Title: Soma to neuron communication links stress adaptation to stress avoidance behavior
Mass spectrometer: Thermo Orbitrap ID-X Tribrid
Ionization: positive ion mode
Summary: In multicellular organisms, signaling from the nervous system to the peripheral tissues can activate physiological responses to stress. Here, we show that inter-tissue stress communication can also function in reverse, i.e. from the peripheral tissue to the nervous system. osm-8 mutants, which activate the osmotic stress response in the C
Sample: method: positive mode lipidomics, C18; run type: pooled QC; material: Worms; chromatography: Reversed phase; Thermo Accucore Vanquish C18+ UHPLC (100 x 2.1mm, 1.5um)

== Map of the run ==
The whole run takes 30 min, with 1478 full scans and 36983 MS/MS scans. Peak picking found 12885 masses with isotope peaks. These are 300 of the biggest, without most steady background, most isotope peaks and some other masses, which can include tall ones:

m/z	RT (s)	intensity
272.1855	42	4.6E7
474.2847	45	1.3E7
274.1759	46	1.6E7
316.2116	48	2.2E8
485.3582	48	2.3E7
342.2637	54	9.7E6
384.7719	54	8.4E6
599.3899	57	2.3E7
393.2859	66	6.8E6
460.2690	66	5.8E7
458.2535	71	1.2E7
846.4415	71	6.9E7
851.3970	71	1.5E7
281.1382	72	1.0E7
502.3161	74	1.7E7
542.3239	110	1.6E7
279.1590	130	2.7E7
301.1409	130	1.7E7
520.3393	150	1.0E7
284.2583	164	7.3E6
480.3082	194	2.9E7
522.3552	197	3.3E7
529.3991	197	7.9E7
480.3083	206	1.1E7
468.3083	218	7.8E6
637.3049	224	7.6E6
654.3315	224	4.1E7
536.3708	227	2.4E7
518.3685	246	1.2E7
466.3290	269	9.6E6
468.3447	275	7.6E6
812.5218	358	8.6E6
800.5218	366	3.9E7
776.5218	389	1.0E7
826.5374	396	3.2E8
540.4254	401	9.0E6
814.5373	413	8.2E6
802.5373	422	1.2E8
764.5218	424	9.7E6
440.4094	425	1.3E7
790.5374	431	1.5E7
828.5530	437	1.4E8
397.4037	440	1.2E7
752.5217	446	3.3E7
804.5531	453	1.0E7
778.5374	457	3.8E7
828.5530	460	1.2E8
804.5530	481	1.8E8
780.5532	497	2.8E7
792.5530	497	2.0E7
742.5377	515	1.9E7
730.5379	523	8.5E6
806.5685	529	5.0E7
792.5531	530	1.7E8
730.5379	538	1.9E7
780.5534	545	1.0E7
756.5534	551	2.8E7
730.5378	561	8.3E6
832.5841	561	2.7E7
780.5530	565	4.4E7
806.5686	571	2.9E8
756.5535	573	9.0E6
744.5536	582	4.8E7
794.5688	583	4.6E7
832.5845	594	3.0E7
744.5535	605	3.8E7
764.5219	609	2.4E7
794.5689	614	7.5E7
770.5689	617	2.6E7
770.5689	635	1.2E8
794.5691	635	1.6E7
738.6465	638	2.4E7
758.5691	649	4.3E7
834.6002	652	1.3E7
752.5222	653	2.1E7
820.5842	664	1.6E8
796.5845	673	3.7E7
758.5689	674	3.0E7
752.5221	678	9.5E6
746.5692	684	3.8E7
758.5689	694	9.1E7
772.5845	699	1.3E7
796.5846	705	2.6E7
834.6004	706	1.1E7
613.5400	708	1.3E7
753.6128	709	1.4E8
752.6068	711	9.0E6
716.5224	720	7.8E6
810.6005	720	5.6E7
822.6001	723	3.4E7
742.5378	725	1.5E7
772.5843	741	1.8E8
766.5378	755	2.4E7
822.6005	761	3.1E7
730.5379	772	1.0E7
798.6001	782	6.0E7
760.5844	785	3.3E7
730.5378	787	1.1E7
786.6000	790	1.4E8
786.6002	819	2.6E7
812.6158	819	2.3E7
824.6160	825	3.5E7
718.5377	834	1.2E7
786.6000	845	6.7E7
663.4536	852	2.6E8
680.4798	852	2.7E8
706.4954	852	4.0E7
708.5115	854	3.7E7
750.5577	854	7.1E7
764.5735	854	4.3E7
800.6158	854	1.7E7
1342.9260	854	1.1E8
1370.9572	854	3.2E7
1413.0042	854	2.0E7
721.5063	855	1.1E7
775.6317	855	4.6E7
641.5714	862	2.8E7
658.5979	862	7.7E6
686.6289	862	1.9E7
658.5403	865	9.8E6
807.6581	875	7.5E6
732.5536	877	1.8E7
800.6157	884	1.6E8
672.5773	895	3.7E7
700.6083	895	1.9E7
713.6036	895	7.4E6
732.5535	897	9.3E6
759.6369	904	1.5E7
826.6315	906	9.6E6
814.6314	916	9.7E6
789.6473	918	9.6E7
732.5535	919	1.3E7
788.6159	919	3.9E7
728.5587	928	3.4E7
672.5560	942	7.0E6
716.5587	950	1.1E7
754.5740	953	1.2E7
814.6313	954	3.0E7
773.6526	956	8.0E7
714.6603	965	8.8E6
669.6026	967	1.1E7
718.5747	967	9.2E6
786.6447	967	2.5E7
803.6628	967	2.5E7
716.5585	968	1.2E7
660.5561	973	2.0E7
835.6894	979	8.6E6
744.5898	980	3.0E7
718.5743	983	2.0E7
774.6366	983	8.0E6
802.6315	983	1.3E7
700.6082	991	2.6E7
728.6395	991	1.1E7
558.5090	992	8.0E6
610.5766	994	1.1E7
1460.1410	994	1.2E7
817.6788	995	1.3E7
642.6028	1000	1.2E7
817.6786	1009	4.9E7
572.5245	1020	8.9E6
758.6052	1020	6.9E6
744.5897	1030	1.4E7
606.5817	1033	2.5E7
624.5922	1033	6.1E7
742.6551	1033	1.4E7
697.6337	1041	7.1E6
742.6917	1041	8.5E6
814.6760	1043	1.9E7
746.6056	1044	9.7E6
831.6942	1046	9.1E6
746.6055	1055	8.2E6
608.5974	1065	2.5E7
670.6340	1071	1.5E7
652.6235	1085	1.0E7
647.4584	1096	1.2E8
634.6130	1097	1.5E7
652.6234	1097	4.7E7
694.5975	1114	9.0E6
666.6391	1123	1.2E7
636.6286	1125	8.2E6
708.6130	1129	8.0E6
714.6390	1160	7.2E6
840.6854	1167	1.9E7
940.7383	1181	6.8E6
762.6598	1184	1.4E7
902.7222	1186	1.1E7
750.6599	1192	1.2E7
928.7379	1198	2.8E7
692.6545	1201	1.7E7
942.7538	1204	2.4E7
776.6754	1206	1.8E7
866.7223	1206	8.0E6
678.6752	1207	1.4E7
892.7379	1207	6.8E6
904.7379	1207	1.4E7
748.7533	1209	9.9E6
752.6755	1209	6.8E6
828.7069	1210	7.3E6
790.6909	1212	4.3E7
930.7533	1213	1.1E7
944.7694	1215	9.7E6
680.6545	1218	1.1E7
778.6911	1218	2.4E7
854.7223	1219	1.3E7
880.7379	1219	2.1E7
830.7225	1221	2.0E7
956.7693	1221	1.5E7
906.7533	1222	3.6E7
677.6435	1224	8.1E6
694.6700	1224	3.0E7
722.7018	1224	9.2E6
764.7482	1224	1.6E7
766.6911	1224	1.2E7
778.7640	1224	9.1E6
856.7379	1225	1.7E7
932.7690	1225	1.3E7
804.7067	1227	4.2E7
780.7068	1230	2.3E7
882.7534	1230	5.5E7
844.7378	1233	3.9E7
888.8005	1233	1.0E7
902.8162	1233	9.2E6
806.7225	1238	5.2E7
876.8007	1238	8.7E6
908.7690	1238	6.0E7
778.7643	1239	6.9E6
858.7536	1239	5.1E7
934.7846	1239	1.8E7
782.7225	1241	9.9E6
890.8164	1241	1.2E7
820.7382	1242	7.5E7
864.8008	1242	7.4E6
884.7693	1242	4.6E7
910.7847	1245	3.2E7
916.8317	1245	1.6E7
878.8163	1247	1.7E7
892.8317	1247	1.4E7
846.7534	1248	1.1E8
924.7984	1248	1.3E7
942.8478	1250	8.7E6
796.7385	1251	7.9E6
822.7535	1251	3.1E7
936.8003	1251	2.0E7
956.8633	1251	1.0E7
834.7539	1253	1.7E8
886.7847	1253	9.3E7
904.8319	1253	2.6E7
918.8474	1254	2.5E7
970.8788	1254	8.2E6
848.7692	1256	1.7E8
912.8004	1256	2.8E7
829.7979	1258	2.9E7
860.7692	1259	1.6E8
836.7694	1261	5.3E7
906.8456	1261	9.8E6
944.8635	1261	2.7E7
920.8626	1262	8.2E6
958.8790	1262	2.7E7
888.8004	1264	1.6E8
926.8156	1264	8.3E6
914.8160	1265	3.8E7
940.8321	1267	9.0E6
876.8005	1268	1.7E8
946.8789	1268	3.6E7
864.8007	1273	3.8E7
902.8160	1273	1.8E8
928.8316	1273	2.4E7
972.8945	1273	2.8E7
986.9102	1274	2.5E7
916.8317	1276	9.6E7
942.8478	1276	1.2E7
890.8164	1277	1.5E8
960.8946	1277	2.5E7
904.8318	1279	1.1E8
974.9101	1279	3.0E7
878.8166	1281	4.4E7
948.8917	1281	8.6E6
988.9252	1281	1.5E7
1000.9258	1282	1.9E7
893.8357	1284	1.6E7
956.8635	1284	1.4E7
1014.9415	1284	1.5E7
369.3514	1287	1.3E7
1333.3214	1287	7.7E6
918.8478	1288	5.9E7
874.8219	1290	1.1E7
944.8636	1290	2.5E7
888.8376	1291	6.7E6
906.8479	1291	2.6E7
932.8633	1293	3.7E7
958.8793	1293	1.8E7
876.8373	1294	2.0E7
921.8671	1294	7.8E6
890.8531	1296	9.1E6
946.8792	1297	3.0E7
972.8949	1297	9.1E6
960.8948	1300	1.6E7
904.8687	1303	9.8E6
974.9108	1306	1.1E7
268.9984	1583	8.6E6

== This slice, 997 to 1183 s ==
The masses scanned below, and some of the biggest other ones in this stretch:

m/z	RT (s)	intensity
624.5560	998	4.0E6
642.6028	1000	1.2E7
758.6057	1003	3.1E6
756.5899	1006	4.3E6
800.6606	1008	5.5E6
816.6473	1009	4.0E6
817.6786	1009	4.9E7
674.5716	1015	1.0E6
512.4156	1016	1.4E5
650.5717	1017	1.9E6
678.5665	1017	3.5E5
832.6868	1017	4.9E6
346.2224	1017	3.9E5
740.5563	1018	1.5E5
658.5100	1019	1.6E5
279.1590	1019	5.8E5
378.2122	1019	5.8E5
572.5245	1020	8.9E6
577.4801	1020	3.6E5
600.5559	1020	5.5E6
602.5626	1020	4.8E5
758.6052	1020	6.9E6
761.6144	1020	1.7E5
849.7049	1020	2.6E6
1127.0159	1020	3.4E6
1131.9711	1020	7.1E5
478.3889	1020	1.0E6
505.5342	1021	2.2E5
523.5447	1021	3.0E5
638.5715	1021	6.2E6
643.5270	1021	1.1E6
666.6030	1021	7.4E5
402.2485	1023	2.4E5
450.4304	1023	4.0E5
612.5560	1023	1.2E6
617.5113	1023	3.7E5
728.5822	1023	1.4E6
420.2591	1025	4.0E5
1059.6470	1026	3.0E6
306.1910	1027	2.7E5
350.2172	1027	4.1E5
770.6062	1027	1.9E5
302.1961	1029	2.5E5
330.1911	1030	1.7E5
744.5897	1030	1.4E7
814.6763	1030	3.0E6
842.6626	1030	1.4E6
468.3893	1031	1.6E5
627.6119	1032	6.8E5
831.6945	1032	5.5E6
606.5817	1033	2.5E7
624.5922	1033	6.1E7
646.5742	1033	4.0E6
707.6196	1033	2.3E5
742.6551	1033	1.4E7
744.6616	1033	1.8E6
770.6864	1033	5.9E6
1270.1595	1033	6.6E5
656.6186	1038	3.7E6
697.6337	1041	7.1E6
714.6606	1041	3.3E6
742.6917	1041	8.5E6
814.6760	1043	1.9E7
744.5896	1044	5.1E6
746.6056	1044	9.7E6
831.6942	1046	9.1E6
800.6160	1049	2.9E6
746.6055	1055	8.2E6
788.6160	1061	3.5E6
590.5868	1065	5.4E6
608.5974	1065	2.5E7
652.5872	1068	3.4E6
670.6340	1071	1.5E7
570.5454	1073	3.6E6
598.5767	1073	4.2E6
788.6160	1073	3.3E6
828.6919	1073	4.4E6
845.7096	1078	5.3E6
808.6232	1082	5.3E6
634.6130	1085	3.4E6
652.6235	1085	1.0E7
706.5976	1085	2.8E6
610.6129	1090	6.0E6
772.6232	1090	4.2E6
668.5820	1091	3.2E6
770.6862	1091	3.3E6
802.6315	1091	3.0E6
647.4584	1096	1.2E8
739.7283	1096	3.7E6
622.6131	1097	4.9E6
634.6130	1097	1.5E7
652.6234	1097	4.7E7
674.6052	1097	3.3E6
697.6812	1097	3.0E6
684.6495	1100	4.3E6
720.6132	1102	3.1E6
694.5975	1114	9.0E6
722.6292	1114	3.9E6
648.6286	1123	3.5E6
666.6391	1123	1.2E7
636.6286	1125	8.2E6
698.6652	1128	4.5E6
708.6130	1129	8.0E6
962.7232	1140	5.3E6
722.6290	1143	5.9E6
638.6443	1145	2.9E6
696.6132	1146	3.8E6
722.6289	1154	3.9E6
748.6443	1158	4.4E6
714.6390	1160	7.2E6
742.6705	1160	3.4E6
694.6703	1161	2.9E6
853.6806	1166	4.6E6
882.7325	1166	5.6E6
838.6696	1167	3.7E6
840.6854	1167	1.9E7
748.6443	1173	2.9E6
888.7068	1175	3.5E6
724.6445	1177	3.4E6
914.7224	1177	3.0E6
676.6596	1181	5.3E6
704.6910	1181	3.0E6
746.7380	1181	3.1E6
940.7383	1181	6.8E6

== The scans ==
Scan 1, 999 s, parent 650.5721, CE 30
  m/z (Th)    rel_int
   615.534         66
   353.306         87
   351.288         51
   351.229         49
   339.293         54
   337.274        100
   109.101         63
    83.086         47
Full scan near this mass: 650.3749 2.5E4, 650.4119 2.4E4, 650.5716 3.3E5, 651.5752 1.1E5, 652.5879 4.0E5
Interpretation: The ion is C40H76NO5+. (p = 0.99). Likely class: Glycerolipids.
Fragment ions:
- m/z 615.534 C40H71O4+
- m/z 353.306 C25H39N+•
- m/z 351.288 C22H39O3+
- m/z 109.101 C8H13+
- m/z 83.086 C6H11+

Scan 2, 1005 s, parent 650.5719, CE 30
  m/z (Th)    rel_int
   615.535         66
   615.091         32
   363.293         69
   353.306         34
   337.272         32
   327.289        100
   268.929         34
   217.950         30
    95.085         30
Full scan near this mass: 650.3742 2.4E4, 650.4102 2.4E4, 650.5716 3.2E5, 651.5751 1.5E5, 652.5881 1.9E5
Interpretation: DG 37:3, C40H72O5, [M+NH4]+; diacylglycerol by its class-specific fragments. Only the total of carbons and double bonds is known.
Fragment ions:
- m/z 615.535 C40H71O4+
- m/z 337.272 C21H37O3+
- m/z 327.289 C20H39O3+
- m/z 95.085 C7H11+

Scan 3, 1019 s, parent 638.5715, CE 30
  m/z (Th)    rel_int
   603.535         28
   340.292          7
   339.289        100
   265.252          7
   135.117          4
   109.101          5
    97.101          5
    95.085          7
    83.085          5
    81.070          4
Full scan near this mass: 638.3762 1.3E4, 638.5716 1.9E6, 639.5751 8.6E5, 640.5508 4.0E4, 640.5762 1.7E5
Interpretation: DG 18:1_18:1, C39H72O5, [M+NH4]+; diacylglycerol by its class-specific fragments.
Fragment ions:
- m/z 603.535 C39H71O4+
- m/z 339.289 C21H39O3+
- m/z 265.252 C18H33O+
- m/z 109.101 C8H13+
- m/z 97.101 C7H13+
- m/z 95.085 C7H11+
- m/z 83.085 C6H11+

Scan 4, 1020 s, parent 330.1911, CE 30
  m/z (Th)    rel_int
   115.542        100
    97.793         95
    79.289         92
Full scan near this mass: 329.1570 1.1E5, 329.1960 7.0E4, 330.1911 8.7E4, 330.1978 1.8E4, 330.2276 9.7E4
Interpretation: Best ion formula, uncertain: C16H28NO6+. This scan alone may not settle the call. Some main peaks are unassigned, so the spectrum may be mixed. The spectrum may be mixed.

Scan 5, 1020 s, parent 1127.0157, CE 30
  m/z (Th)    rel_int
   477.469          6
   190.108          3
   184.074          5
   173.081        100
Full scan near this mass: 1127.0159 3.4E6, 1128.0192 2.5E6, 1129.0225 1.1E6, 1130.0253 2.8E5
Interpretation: Best ion formula, uncertain: C68H136NO10+.
Fragment ions:
- m/z 173.081 C8H13O4+

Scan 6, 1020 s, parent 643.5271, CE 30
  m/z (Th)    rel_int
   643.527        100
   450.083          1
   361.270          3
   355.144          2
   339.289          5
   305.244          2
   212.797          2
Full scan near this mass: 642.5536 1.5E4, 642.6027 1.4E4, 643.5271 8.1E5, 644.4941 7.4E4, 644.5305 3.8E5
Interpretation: Comes out with scan 3, and together they fit one molecule, C39H72O5, as [M+NH4]+ there and [M+Na]+ here. That would make the ion C39H72NaO5+.
Fragment ions:
- m/z 643.527 C39H72NaO5+ (precursor)
- m/z 361.270 C21H38NaO3+
- m/z 339.289 C21H39O3+
- m/z 305.244 C18H34NaO2+

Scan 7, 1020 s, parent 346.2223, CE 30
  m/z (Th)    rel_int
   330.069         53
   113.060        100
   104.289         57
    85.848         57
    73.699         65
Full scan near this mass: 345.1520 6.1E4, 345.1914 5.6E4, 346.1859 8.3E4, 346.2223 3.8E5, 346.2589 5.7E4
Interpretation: The ion is C17H32NO6+. This scan alone may not settle the call. Some main peaks are unassigned, so the spectrum may be mixed.

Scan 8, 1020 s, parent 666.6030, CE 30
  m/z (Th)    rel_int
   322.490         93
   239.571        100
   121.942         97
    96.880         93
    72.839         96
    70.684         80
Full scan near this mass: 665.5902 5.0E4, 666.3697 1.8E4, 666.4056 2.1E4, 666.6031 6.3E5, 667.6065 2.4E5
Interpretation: Best ion formula, uncertain: C41H80NO5+. This scan alone may not settle the call. Some main peaks are unassigned, so the spectrum may be mixed.

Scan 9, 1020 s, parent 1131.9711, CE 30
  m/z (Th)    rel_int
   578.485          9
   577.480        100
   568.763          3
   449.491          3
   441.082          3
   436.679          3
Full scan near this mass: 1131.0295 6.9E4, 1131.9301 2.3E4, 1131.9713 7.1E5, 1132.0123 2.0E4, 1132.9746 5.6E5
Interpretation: The ion is C68H132NaO10+. This ion alone may not settle the call. Some main peaks are unassigned, so the spectrum may be mixed.

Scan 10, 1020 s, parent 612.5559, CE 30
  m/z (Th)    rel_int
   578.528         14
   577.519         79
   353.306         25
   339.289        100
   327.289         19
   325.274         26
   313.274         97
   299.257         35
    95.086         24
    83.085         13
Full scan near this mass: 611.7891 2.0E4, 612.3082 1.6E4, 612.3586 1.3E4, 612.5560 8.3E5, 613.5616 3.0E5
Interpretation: [M+NH4]+ of DG 34:1, C37H70O5 (rule-based lipid annotation).
Fragment ions:
- m/z 577.519 C37H69O4+
- m/z 339.289 C21H39O3+
- m/z 327.289 C20H39O3+
- m/z 325.274 C20H37O3+
- m/z 299.257 C18H35O3+
- m/z 95.086 C7H11+
- m/z 83.085 C6H11+

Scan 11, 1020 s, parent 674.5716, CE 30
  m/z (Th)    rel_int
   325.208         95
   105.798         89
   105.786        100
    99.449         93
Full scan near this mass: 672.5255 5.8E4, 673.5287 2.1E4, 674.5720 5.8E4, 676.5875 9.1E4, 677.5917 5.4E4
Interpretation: Best ion formula, uncertain: C42H76NO5+. This scan alone may not settle the call. Some main peaks are unassigned, so the spectrum may be mixed.

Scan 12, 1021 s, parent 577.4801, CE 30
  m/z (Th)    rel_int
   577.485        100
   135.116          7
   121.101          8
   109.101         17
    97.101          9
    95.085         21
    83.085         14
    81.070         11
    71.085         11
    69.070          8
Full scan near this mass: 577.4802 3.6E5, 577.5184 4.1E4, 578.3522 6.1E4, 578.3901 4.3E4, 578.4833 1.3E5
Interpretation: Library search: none. Candidate ion formulas, none certain: C34H66NaO5+, score 0.24; C40H65S+, score 0.09. Small ions: 121.101 C9H13+, 109.101 C8H13+, 97.101 C7H13+, 95.085 C7H11+, 83.085 C6H11+, 81.070 C6H9+, 71.085 C5H11+, 69.070 C5H9+.

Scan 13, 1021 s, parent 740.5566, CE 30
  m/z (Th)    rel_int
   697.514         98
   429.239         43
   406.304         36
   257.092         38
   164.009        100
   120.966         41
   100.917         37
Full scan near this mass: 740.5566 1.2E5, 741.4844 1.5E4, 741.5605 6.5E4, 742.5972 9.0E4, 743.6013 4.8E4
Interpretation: Likely the lipid PE O-35:1 (C40H80NO7P, [M+Na]+). This scan alone may not settle the call. (p = 0.83).
Fragment ions:
- m/z 697.514 C38H75NaO7P+
- m/z 164.009 C2H8NNaO4P+

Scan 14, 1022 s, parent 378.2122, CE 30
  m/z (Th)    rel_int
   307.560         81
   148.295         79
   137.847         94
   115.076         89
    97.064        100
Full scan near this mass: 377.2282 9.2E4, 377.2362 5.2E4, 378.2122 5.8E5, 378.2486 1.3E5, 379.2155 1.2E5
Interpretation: Best ion formula, uncertain: C17H32NO8+. This scan alone may not settle the call. Some main peaks are unassigned, so the spectrum may be mixed.

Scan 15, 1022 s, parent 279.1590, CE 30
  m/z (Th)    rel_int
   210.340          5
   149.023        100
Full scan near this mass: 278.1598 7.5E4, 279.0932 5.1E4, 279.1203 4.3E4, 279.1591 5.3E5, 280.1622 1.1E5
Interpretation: The ion is C16H23O4+. (p = 0.98). Likely class: Benzene and substituted derivatives. This scan alone may not settle the call.
Fragment ions:
- m/z 149.023 C8H5O3+
Chance of each structure for C16H22O4 [M+H]+:
- Diisobutyl phthalate, CC(C)COC(=O)c1ccccc1C(=O)OCC(C)C 0.23
- Dibutyl phthalate, CCCCOC(=O)c1ccccc1C(=O)OCCCC 0.11
- other 0.66

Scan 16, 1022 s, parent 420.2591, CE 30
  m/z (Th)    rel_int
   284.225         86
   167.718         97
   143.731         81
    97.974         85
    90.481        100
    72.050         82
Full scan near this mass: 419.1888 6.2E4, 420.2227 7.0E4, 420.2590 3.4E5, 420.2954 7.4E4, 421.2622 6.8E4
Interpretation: Best ion formula, uncertain: C20H38NO8+. This scan alone may not settle the call. Some main peaks are unassigned, so the spectrum may be mixed.

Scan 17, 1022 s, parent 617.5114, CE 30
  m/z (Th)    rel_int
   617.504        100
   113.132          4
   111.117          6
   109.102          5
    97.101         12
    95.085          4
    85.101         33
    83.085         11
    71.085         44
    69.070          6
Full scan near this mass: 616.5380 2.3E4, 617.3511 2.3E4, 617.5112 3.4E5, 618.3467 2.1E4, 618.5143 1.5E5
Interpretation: Elutes with scan 10, and together they fit one molecule, C37H70O5, as [M+NH4]+ there and [M+Na]+ here. From this scan alone: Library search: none. Candidate ion formulas, none certain: C43H69S+, score 0.53; C37H70NaO5+, score 0.41. If right, neutral C43H68S, [M+H]+. If C43H69S+: fragment formulas: 113.132 C8H17+, 111.117 C8H15+, 109.102 C8H13+, 97.101 C7H13+, 95.085 C7H11+, 85.101 C6H13+, 83.085 C6H11+, 71.085 C5H11+, 69.070 C5H9+.

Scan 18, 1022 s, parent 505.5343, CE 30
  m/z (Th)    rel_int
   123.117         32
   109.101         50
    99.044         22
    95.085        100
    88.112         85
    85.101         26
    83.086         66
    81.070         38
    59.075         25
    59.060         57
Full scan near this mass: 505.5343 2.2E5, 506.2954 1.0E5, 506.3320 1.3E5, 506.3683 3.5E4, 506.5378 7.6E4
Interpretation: Best ion formula, uncertain: C35H69O+. This ion alone may not settle the call. (p = 0.83) The spectrum may be mixed.
Fragment ions:
- m/z 123.117 C9H15+
- m/z 109.101 C8H13+
- m/z 95.085 C7H11+
- m/z 85.101 C6H13+
- m/z 83.086 C6H11+
- m/z 81.070 C6H9+

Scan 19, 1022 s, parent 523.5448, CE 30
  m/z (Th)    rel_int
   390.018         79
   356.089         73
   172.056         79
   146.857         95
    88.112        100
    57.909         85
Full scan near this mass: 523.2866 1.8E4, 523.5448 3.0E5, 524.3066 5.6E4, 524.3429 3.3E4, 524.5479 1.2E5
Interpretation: Best ion formula, uncertain: C35H71O2+. This scan alone may not settle the call. Some main peaks are unassigned, so the spectrum may be mixed.

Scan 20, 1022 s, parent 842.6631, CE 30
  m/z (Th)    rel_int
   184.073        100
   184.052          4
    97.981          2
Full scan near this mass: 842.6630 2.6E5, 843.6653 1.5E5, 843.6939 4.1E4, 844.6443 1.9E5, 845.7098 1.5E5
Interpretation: Likely formula C48H92NO8P ([M+H]+, ion C48H93NO8P+). (p = 0.93). Likely class: Glycerophospholipids.
Fragment ions:
- m/z 184.073 C5H15NO4P+

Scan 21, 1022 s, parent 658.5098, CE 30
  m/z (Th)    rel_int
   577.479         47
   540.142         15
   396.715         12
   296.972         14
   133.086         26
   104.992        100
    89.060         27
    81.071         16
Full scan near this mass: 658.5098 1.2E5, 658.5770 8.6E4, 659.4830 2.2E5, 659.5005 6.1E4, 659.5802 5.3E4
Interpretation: The ion is C33H72NO11+. This scan alone may not settle the call. Some main peaks are unassigned, so the spectrum may be mixed.

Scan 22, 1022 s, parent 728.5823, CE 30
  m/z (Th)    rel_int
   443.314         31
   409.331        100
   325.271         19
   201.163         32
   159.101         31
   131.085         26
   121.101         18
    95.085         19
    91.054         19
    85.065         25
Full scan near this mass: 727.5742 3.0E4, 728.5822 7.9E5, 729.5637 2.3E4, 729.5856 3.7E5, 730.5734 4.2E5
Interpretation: Best ion formula, uncertain: C45H78NO6+.
Fragment ions:
- m/z 443.314 C28H43O4+
- m/z 409.331 C25H45O4+
- m/z 201.163 C15H21+
- m/z 159.101 C8H15O3+
- m/z 131.085 C10H11+
- m/z 121.101 C9H13+
- m/z 95.085 C7H11+
- m/z 91.054 C7H7+
- m/z 85.065 C5H9O+

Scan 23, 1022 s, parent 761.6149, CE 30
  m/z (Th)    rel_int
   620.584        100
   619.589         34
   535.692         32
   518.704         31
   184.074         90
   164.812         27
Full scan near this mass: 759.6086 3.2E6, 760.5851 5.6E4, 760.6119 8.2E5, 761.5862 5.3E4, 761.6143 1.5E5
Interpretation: The ion is C42H86N2O7P+. This ion alone may not settle the call.

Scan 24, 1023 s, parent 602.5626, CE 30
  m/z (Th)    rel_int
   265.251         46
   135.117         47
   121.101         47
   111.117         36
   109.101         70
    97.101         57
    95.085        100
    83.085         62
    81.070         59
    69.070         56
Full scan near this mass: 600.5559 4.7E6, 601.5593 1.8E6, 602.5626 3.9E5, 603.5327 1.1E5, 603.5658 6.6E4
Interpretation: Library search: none. Formula: undetermined. Small ions: 135.117 C10H15+, 121.101 C9H13+, 111.117 C8H15+, 109.101 C8H13+, 97.101 C7H13+, 95.085 C7H11+, 83.085 C6H11+, 81.070 C6H9+, 69.070 C5H9+.

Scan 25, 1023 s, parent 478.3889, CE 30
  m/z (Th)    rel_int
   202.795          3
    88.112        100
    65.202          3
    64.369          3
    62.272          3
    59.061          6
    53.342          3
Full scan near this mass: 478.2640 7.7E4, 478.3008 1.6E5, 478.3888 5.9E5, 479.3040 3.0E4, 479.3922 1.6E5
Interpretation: Best ion formula, uncertain: C29H52NO4+. (p = 0.81). Likely class: Steroids and steroid derivatives.
Fragment ions:
- m/z 88.112 C5H14N+

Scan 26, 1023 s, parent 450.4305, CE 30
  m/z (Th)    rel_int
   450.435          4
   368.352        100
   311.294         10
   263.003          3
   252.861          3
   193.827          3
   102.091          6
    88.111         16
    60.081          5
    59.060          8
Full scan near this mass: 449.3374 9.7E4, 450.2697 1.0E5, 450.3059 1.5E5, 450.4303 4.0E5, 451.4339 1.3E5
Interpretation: Best ion formula, uncertain: C29H56NO2+. (p = 0.74) The spectrum may be mixed.
Fragment ions:
- m/z 450.435 C29H56NO2+ (precursor)
- m/z 368.352 C23H46NO2+
- m/z 311.294 C20H39O2+
- m/z 102.091 C5H12NO+
- m/z 88.111 C5H14N+
- m/z 60.081 C3H10N+

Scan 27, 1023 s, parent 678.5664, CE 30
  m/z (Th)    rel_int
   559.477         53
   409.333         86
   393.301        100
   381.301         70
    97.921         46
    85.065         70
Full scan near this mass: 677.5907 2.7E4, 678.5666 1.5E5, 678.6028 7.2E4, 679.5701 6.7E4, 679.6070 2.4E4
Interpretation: Best ion formula, uncertain: C41H76NO6+.

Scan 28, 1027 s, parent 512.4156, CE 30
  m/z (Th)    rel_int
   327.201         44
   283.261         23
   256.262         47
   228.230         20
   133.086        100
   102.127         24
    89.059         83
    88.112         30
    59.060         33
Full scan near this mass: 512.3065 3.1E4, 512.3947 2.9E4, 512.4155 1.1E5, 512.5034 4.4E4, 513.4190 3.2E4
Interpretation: Best ion formula, uncertain: C26H58NO8+. (p = 0.89) Likely class: Organooxygen compounds. The spectrum may be mixed.
Fragment ions:
- m/z 327.201 C14H31O8+
- m/z 133.086 C6H13O3+
- m/z 89.059 C4H9O2+

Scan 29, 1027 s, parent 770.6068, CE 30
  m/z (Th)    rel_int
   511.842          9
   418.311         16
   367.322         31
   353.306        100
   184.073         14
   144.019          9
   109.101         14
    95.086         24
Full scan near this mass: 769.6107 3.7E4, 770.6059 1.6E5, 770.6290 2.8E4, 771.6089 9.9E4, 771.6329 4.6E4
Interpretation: Best ion formula, uncertain: C44H85NO7P+.

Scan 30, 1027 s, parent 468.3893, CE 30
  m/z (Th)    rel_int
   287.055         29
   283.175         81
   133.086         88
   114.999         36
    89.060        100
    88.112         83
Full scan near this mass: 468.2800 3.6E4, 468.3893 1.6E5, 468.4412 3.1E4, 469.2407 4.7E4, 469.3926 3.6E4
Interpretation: Best ion formula, uncertain: C24H54NO7+. (p = 0.77). Likely class: Organooxygen compounds.
Fragment ions:
- m/z 283.175 C12H27O7+

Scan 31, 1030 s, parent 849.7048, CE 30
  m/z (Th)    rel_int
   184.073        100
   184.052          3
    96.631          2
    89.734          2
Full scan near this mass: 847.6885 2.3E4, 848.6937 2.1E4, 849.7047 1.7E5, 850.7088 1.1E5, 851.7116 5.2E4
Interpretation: Best ion formula, uncertain: C47H98N2O8P+. (p = 0.65).
Fragment ions:
- m/z 184.073 C5H15NO4P+

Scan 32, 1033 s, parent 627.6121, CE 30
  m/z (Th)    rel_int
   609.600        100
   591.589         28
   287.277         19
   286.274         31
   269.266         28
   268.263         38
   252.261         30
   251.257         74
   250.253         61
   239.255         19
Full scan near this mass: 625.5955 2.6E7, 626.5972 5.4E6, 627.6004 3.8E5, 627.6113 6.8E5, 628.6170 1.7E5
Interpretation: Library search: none. Formula: undetermined. Mass differences fit H2O to 609.600.

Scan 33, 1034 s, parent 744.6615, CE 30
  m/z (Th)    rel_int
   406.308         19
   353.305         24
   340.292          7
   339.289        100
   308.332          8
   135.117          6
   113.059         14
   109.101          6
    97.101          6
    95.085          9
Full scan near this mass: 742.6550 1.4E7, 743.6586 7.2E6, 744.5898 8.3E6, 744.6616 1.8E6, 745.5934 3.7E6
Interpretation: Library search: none. Candidate ion formulas, none certain: C44H91NO5P+, score 0.12. Small ions: 135.117 C10H15+, 113.059 C6H9O2+, 109.101 C8H13+, 97.101 C7H13+, 95.085 C7H11+. The spectrum may be mixed.

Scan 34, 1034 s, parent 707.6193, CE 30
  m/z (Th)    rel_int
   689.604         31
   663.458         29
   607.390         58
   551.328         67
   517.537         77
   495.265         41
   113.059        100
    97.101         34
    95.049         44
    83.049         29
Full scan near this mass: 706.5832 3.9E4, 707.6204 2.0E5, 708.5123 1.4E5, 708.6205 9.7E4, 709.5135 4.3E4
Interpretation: The ion is C44H83O6+.

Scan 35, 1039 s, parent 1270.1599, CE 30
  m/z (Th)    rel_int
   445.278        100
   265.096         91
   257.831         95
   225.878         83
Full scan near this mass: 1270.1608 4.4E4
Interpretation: The ion is C78H154N2NaO8+. This ion alone may not settle the call.

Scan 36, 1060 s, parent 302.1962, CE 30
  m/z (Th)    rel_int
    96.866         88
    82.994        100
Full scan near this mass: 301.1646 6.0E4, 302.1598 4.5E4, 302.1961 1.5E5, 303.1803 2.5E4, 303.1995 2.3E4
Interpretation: Best ion formula, uncertain: C15H28NO5+. This scan alone may not settle the call. Some main peaks are unassigned, so the spectrum may be mixed.

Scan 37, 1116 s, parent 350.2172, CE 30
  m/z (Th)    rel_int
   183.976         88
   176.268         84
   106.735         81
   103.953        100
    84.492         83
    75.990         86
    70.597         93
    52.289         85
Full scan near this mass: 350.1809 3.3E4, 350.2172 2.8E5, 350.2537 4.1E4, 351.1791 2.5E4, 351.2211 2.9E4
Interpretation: The ion is C16H32NO7+. This scan alone may not settle the call. Some main peaks are unassigned, so the spectrum may be mixed.

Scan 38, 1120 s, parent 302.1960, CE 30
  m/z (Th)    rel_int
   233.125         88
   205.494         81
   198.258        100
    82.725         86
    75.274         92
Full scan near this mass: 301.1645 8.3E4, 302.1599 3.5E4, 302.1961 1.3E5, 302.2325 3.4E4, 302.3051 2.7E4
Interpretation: Best ion formula, uncertain: C15H28NO5+. This scan alone may not settle the call. Some main peaks are unassigned, so the spectrum may be mixed.

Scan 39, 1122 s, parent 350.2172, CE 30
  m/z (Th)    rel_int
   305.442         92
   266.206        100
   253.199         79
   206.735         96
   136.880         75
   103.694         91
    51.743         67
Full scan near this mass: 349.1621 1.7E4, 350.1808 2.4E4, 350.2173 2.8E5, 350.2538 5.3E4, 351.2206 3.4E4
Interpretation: The ion is C16H32NO7+. This scan alone may not settle the call. Some main peaks are unassigned, so the spectrum may be mixed.

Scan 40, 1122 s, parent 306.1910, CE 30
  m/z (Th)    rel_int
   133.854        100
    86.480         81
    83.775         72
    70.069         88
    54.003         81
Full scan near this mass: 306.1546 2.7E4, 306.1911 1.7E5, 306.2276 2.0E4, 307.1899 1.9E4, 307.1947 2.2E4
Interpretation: Best ion formula, uncertain: C14H28NO6+. This scan alone may not settle the call. Some main peaks are unassigned, so the spectrum may be mixed.

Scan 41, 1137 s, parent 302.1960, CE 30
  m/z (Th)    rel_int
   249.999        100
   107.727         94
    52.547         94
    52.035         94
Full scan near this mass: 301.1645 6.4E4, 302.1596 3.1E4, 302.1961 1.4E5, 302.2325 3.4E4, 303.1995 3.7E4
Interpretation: Best ion formula, uncertain: C15H28NO5+. This scan alone may not settle the call. Some main peaks are unassigned, so the spectrum may be mixed.

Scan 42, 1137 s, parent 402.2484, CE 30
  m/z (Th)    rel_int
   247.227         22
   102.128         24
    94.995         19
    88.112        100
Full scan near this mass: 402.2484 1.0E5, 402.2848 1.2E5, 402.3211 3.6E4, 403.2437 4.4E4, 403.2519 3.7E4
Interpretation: Best ion formula, uncertain: C20H36NO7+. This scan alone may not settle the call. (p = 0.81) The spectrum may be mixed.
Fragment ions:
- m/z 247.227 C14H31O3+
- m/z 102.128 C6H16N+
- m/z 88.112 C5H14N+

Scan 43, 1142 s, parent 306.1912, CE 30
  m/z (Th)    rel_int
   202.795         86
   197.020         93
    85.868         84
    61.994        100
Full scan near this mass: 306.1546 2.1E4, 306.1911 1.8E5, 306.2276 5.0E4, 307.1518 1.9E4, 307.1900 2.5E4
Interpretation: Best ion formula, uncertain: C14H28NO6+. This scan alone may not settle the call. Some main peaks are unassigned, so the spectrum may be mixed.

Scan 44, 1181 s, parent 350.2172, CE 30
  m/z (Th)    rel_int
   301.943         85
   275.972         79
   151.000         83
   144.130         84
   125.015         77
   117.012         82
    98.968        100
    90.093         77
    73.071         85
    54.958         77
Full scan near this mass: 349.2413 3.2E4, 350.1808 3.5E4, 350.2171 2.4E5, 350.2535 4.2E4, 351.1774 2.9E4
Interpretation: Best ion formula, uncertain: C16H32NO7+. This ion alone may not settle the call. Some main peaks are unassigned, so the spectrum may be mixed.

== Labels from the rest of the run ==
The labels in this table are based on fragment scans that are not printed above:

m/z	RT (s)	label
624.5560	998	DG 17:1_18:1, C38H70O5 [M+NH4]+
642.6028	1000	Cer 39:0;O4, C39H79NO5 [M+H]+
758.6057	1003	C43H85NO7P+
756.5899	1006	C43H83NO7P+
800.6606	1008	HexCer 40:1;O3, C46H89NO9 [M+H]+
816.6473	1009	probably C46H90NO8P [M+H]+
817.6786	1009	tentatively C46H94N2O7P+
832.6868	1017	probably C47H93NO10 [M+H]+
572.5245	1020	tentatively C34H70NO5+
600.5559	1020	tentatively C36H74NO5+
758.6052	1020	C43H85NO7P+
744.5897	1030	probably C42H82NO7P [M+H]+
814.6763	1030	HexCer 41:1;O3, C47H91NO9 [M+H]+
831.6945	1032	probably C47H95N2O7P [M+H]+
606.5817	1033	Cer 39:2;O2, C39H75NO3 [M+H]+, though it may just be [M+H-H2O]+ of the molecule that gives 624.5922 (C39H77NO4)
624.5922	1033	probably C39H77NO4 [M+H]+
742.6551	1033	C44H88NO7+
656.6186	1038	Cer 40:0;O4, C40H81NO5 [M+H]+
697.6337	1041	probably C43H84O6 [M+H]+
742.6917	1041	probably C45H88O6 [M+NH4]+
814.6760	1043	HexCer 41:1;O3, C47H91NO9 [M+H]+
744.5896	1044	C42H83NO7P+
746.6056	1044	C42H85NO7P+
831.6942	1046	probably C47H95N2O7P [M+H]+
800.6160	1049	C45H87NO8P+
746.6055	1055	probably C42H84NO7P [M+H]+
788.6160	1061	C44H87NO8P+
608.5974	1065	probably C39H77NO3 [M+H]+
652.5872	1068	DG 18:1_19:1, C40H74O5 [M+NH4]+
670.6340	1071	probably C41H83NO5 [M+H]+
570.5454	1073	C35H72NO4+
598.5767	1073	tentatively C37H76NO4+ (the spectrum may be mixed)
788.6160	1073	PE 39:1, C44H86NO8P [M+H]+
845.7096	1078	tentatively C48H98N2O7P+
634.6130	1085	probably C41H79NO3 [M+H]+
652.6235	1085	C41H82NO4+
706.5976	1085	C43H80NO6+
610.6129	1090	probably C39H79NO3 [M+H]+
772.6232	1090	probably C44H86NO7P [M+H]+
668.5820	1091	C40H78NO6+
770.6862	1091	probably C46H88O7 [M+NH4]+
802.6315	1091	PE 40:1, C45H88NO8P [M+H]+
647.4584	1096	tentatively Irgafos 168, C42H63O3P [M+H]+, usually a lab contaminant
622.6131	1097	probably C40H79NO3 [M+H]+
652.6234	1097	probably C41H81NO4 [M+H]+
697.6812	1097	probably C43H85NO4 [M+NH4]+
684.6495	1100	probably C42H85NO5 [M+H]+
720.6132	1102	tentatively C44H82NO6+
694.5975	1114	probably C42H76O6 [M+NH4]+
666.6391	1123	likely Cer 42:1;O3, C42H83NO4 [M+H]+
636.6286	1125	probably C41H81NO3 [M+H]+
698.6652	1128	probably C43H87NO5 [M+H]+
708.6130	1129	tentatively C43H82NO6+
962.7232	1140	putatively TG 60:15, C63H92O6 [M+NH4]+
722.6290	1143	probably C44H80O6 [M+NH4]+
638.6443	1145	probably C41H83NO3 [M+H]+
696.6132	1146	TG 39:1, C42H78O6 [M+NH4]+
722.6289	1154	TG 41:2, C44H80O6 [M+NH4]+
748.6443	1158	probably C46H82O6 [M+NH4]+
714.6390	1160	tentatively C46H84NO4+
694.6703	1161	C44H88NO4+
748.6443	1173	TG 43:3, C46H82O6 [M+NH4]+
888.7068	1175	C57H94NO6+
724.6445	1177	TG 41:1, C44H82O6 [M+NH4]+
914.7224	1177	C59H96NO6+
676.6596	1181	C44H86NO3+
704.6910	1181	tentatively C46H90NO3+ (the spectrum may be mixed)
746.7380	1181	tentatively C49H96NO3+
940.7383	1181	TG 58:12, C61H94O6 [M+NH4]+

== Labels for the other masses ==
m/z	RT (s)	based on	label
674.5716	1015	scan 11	tentatively C42H76NO5+ (the spectrum may be mixed)
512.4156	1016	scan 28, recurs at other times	tentatively C26H58NO8+ (the spectrum may be mixed) (perhaps background, or a peak's tail)
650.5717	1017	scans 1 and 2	DG 37:3, C40H72O5 [M+NH4]+
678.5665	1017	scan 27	tentatively C41H76NO6+
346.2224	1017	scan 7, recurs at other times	probably C17H32NO6+ (the spectrum may be mixed) (perhaps background, or a peak's tail)
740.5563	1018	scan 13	likely PE O-35:1, C40H80NO7P [M+Na]+
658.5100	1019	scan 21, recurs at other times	probably C33H72NO11+ (the spectrum may be mixed) (perhaps background, or a peak's tail)
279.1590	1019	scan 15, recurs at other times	probably C16H23O4+ (perhaps background, or a peak's tail)
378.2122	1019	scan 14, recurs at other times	tentatively C17H32NO8+ (the spectrum may be mixed) (perhaps background, or a peak's tail)
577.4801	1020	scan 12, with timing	probably [M+Na]+ of the molecule that gives 572.5245 (tentatively C34H66O5)
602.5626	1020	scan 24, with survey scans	probably an isotope peak of 600.5559
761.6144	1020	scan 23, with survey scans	probably an isotope peak of 758.6052, and not the ion that its scan alone suggests
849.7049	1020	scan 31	tentatively C47H98N2O8P+
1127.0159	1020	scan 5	tentatively C68H136NO10+
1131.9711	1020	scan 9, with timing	probably [2M+Na]+ of the molecule that gives 572.5245 (tentatively C34H66O5)
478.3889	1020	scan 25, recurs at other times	tentatively C29H52NO4+ (perhaps background, or a peak's tail)
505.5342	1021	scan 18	tentatively C35H69O+ (the spectrum may be mixed)
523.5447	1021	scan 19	tentatively C35H71O2+ (the spectrum may be mixed)
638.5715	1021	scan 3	DG 18:1_18:1, C39H72O5 [M+NH4]+
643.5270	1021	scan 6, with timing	probably [M+Na]+ of the molecule that gives 638.5715 (DG 18:1_18:1)
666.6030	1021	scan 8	tentatively C41H80NO5+ (the spectrum may be mixed)
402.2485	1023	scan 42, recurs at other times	tentatively C20H36NO7+ (the spectrum may be mixed) (perhaps background, or a peak's tail)
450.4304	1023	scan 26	tentatively C29H56NO2+ (the spectrum may be mixed)
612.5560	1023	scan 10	DG 34:1, C37H70O5 [M+NH4]+
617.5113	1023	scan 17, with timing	probably [M+Na]+ of the molecule that gives 612.5560 (DG 34:1)
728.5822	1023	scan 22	tentatively C45H78NO6+
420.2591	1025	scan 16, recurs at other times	tentatively C20H38NO8+ (the spectrum may be mixed) (perhaps background, or a peak's tail)
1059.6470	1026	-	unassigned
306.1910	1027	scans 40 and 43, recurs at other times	tentatively C14H28NO6+ (the spectrum may be mixed) (perhaps background, or a peak's tail)
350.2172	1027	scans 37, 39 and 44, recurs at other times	probably C16H32NO7+ (the spectrum may be mixed) (perhaps background, or a peak's tail)
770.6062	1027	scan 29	tentatively C44H85NO7P+
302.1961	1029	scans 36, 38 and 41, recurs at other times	tentatively C15H28NO5+ (the spectrum may be mixed) (perhaps background, or a peak's tail)
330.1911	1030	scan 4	tentatively C16H28NO6+ (the spectrum may be mixed)
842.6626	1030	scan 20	probably C48H92NO8P [M+H]+
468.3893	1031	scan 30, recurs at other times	tentatively C24H54NO7+ (perhaps background, or a peak's tail)
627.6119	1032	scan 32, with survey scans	probably an isotope peak of 624.5922
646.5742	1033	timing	probably [M+Na]+ of the molecule that gives 624.5922 (C39H77NO4)
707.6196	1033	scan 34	probably C44H83O6+
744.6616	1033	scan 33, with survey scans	probably an isotope peak of 742.6551
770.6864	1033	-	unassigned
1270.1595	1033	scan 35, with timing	probably [2M+Na]+ of the molecule that gives 624.5922 (C39H77NO4)
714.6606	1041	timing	probably [M+NH4]+ of the molecule that gives 697.6337 (C43H84O6)
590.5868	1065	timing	probably [M+H-H2O]+ of the molecule that gives 608.5974 (C39H77NO3)
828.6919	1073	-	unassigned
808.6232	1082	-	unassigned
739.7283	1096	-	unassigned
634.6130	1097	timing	probably [M+H-H2O]+ of the molecule that gives 652.6234 (C41H81NO4)
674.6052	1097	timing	probably [M+Na]+ of the molecule that gives 652.6234 (C41H81NO4)
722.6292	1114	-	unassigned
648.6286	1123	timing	probably [M+H-H2O]+ of the molecule that gives 666.6391 (likely Cer 42:1;O3)
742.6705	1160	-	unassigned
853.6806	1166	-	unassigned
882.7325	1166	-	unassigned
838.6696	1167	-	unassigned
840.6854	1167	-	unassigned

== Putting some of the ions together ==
- At 1020 s, 3 masses probably come from one molecule, C34H66O5: 572.5245 [M+NH4]+, 577.4801 [M+Na]+ and 1131.9711 [2M+Na]+.
- At 1021 s, 2 masses probably come from one molecule, DG 18:1_18:1 (C39H72O5): 638.5715 [M+NH4]+ and 643.5270 [M+Na]+.
- At 1023 s, 2 masses probably come from one molecule, DG 34:1 (C37H70O5): 612.5560 [M+NH4]+ and 617.5113 [M+Na]+.
- At 1033 s, 3 masses probably come from one molecule, C39H77NO4: 624.5922 [M+H]+, 646.5742 [M+Na]+ and 1270.1595 [2M+Na]+.
- At 1041 s, 2 masses probably come from one molecule, C43H84O6: 697.6337 [M+H]+ and 714.6606 [M+NH4]+.
- At 1065 s, 2 masses probably come from one molecule, C39H77NO3: 608.5974 [M+H]+ and 590.5868 [M+H-H2O]+.
- At 1097 s, 3 masses probably come from one molecule, C41H81NO4: 652.6234 [M+H]+, 674.6052 [M+Na]+ and 634.6130 [M+H-H2O]+.
- At 1123 s, 2 masses probably come from one molecule, likely Cer 42:1;O3 (C42H83NO4): 666.6391 [M+H]+ and 648.6286 [M+H-H2O]+.